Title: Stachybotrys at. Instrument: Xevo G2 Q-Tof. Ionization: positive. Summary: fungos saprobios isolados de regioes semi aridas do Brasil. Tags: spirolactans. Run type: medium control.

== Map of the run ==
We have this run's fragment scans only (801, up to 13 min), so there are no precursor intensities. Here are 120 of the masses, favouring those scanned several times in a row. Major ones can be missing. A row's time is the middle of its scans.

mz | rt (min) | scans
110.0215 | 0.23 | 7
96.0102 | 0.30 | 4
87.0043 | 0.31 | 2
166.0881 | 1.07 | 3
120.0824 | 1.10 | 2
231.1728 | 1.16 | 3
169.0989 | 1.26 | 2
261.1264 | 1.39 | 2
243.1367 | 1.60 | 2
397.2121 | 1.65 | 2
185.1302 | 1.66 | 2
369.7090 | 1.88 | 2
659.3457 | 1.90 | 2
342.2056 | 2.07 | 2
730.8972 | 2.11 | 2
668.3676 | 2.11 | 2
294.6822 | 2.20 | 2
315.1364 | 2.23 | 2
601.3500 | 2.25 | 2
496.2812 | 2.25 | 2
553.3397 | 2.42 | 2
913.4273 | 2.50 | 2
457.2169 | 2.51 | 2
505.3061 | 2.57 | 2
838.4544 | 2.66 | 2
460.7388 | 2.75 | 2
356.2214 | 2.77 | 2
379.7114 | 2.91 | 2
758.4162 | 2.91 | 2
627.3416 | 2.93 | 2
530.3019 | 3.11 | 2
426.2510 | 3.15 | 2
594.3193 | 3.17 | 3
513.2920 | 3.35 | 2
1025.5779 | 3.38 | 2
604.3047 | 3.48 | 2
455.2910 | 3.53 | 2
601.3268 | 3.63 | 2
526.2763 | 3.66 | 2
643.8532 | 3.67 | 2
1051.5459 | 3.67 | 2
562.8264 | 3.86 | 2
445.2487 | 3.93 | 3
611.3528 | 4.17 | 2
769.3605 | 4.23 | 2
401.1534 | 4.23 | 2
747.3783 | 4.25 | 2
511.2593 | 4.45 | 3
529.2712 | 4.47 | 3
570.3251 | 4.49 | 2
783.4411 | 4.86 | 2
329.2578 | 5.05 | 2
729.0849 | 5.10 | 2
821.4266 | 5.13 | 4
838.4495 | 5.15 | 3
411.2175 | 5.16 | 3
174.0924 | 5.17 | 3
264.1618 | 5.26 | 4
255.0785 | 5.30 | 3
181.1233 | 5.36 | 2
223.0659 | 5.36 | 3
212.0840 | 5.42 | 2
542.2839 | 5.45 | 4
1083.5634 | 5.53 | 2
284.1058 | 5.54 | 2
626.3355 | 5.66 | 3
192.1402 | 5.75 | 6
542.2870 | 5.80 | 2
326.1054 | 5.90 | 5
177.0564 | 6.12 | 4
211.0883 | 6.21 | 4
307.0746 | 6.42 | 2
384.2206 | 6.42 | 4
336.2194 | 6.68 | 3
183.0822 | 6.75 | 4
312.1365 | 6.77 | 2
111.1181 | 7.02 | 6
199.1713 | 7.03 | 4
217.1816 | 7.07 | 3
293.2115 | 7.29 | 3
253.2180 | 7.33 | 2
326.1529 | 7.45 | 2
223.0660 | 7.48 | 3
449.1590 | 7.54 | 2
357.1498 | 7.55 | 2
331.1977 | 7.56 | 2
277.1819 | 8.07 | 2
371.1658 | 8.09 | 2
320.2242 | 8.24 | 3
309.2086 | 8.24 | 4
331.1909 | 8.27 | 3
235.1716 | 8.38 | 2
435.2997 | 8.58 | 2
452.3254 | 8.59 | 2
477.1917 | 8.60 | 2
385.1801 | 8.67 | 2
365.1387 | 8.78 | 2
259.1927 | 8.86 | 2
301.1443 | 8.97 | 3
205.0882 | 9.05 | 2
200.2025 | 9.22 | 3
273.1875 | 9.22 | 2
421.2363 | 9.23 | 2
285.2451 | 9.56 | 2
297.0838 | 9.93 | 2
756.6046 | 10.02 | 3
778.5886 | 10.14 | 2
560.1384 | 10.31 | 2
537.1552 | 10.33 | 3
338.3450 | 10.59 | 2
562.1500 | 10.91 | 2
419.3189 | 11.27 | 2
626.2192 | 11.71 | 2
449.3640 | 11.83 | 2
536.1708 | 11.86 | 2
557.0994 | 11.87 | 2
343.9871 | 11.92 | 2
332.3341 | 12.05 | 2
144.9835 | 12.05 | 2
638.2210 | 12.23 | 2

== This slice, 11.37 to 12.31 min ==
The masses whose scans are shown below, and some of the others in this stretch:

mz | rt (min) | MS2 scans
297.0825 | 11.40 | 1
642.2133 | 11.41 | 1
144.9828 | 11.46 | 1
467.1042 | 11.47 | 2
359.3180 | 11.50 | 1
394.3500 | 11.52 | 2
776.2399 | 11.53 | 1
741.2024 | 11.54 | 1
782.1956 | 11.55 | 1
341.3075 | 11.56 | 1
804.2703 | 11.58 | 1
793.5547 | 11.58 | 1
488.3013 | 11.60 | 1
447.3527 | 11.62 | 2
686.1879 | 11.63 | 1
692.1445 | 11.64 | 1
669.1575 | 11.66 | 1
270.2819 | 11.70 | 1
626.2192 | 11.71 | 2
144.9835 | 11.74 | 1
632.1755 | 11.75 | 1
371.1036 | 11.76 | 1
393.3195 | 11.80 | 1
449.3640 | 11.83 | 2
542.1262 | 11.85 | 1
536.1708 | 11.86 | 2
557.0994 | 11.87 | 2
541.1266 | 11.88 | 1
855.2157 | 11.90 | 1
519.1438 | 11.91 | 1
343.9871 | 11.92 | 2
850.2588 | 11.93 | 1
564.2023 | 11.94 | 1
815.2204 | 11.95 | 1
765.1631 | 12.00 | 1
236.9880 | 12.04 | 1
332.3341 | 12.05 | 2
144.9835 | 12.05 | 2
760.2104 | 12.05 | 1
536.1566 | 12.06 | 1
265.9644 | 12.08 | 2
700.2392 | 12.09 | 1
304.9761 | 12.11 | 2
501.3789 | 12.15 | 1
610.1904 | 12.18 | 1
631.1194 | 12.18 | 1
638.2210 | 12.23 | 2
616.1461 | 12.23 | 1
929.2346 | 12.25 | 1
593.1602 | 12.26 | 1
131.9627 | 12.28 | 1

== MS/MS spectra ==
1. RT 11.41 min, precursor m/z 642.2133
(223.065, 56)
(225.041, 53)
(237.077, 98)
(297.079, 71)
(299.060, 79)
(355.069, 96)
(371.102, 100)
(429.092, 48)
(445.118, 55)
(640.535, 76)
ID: No formula scored well. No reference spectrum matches.

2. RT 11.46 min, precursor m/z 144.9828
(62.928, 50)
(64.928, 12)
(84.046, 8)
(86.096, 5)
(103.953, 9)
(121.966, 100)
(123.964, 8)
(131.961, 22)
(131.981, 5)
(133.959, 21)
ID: Likely inorganic or metal-containing ion.

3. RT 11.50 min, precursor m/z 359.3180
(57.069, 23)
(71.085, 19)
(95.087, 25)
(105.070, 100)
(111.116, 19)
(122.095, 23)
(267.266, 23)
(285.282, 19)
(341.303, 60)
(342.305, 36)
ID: Probably MG 18:0, C21H42O4, as [M+H]+.
Peaks: 57.069: C4H9+; 71.085: C5H11+; 105.070: C8H9+; 111.116: C8H15+; 341.303: C21H41O3+ (loss of H2O)

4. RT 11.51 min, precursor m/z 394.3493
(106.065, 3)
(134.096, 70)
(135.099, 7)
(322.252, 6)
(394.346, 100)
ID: [M+H]+ of C28H43N; best candidate, uncertain: DODPA, CC(C)(C)CC(C)(C)c1ccc(Nc2ccc(C(C)(C)CC(C)(C)C)cc2)cc1. Class: Benzene and substituted derivatives.
Structure candidates for C28H43N [M+H]+, most likely first: DODPA, CC(C)(C)CC(C)(C)c1ccc(Nc2ccc(C(C)(C)CC(C)(C)C)cc2)cc1 53%; CCCCCC(C)(C)c1ccc(Nc2ccc(C(C)(C)CCCCC)cc2)cc1 11%; CCCC(C)C(C)(C)c1ccc(Nc2ccc(C(C)(C)C(C)CCC)cc2)cc1 7%; CCC(C)(C)C(C)(C)c1ccc(Nc2ccc(C(C)(C)C(C)(C)CC)cc2)cc1 3%; not listed 26%
Peaks: 106.065: C7H8N+; 134.096: C9H12N+; 322.252: C23H32N+ (loss of C5H12); 394.346: C28H44N+ (precursor)

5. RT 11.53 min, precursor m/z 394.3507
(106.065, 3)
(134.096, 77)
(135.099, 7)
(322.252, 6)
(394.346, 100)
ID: [M+H]+ of C28H43N, probably DODPA, CC(C)(C)CC(C)(C)c1ccc(Nc2ccc(C(C)(C)CC(C)(C)C)cc2)cc1.
Structure candidates for C28H43N [M+H]+, most likely first: DODPA, CC(C)(C)CC(C)(C)c1ccc(Nc2ccc(C(C)(C)CC(C)(C)C)cc2)cc1 70%; CCCCCC(C)(C)c1ccc(Nc2ccc(C(C)(C)CCCCC)cc2)cc1 12%; CCC(C)(C)C(C)(C)c1ccc(Nc2ccc(C(C)(C)C(C)(C)CC)cc2)cc1 4%; not listed 14%
Peaks: 106.065: C7H8N+; 134.096: C9H12N+; 322.252: C23H32N+ (loss of C5H12); 394.346: C28H44N+ (precursor)

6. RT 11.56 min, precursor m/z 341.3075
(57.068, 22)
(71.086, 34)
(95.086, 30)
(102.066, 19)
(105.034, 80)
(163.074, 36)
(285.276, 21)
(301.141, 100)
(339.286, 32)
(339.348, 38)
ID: Best ion formula, uncertain: C21H41O3+.

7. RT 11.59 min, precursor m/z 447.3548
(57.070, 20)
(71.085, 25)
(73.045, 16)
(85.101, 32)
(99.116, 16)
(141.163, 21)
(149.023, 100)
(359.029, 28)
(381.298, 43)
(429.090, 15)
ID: By mass alone: 141.163 C10H21+, 99.116 C7H15+, 85.101 C6H13+, 71.085 C5H11+, 57.070 C4H9+. No formula scored well. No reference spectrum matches.

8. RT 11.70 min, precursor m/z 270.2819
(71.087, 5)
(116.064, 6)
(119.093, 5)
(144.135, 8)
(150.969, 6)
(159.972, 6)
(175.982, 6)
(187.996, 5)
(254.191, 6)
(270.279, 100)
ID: Best ion formula, uncertain: C17H36NO+.

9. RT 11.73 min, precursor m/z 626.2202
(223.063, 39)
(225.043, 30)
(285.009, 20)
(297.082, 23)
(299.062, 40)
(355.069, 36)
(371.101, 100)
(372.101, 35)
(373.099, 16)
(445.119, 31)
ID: No formula scored well. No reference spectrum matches. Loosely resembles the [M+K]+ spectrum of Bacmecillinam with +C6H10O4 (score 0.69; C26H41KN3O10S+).

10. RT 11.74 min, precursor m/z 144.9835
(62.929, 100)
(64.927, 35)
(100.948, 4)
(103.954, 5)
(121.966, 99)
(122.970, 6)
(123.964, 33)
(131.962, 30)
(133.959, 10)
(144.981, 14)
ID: Likely inorganic or metal-containing ion.

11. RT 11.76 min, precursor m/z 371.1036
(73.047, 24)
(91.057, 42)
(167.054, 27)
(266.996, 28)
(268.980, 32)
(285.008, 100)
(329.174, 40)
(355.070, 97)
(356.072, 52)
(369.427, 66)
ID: No formula scored well. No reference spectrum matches.

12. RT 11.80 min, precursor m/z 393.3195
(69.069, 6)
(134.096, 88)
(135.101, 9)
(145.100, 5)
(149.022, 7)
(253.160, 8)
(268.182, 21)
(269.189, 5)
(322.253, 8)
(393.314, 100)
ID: The ion is C28H41O+. This scan alone may not settle the call.

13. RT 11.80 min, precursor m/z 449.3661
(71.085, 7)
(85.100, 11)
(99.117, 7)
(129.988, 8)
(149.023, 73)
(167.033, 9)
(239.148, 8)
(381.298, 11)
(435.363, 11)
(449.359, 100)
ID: Likely formula C28H48O4 ([M+H]+, ion C28H49O4+).
Peaks: 71.085: C5H11+; 85.100: C6H13+; 99.117: C7H15+; 149.023: C8H5O3+; 167.033: C8H7O4+; 381.298: C23H41O4+ (loss of C5H8); 449.359: C28H49O4+ (precursor)

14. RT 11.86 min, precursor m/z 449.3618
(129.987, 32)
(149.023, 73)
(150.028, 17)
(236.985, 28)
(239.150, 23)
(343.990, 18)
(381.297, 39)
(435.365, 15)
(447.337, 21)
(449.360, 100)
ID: Neutral losses: C5H8 to 381.297. No formula scored well. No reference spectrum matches.

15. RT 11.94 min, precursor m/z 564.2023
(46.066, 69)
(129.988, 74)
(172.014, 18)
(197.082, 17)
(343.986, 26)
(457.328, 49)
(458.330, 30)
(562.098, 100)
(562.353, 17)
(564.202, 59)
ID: By mass alone: 46.066 C2H8N+. No formula scored well. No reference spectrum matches.

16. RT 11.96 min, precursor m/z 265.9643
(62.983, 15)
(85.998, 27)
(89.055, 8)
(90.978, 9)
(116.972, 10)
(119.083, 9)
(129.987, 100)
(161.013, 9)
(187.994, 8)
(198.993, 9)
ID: Likely inorganic or metal-containing ion.

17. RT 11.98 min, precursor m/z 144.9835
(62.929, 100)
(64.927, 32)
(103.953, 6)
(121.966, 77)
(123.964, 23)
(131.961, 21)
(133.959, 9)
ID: Likely inorganic or metal-containing ion.

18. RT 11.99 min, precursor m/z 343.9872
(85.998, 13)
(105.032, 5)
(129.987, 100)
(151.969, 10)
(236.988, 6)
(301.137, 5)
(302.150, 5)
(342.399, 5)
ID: Likely inorganic or metal-containing ion. This scan alone may not settle the call.

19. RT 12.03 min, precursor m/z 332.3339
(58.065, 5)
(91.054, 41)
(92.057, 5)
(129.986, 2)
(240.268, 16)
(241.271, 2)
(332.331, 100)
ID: [M]+ of C23H42N: Benzyl-dimethyl-tetradecylammonium, CCCCCCCCCCCCCC[N+](C)(C)Cc1ccccc1, or an isomer much like it.
Peaks: 58.065: C3H8N+; 91.054: C7H7+; 240.268: C16H34N+ (loss of C7H8); 332.331: C23H42N+ (precursor)

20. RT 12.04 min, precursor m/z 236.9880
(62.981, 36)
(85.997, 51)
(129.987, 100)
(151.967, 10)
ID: Likely inorganic or metal-containing ion.

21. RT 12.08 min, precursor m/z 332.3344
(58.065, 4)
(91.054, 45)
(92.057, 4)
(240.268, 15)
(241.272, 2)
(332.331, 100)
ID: [M]+ of C23H42N: Benzyl-dimethyl-tetradecylammonium, CCCCCCCCCCCCCC[N+](C)(C)Cc1ccccc1, or an isomer much like it.
Peaks: 58.065: C3H8N+; 91.054: C7H7+; 240.268: C16H34N+ (loss of C7H8); 332.331: C23H42N+ (precursor)

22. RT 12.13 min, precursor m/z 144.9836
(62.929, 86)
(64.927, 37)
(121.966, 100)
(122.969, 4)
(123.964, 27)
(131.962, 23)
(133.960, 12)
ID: Likely inorganic or metal-containing ion.

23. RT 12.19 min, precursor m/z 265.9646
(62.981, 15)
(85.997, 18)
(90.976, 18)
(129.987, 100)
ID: Likely inorganic or metal-containing ion.

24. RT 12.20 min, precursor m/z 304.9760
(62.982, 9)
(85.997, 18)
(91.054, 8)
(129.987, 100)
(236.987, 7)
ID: Likely inorganic or metal-containing ion.

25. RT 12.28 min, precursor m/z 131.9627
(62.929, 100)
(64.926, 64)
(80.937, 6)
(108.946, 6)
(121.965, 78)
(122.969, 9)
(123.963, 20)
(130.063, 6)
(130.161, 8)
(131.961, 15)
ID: Likely inorganic or metal-containing ion.

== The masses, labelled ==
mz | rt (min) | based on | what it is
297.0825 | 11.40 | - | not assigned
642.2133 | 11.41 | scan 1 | not assigned
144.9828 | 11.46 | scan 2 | probably an inorganic or metal-containing ion
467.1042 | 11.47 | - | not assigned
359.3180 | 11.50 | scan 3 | likely MG 18:0, C21H42O4 [M+H]+
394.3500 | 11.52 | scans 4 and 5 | likely DODPA, C28H43N [M+H]+, usually a lab contaminant
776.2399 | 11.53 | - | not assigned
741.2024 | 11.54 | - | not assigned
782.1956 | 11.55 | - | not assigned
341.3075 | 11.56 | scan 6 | tentatively C21H41O3+
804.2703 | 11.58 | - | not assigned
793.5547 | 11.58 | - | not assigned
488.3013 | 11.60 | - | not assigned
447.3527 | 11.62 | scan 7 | not assigned
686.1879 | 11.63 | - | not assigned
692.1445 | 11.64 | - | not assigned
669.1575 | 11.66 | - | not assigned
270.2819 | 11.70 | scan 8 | tentatively C17H36NO+
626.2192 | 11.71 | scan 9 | not assigned
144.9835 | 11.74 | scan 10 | probably an inorganic or metal-containing ion
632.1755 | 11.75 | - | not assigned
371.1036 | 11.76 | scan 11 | not assigned
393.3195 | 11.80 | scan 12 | probably C28H41O+
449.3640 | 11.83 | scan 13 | probably C28H48O4 [M+H]+
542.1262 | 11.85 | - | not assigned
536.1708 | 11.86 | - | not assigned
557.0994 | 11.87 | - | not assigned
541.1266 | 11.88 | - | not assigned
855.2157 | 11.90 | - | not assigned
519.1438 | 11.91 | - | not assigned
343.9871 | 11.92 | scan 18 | probably an inorganic or metal-containing ion
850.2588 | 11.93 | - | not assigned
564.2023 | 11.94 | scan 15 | not assigned
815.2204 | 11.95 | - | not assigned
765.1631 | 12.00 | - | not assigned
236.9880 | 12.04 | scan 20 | probably an inorganic or metal-containing ion
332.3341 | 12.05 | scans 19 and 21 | Benzyl-dimethyl-tetradecylammonium or an isomer, C23H42N [M]+, usually a lab contaminant
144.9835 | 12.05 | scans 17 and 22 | probably an inorganic or metal-containing ion
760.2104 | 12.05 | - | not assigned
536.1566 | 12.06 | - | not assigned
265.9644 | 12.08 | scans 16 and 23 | probably an inorganic or metal-containing ion
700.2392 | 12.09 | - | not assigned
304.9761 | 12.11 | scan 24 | probably an inorganic or metal-containing ion
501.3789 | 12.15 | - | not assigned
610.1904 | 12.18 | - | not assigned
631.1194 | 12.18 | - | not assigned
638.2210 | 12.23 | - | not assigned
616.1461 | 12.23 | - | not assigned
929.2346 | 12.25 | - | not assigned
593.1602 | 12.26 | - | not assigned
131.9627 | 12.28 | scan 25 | probably an inorganic or metal-containing ion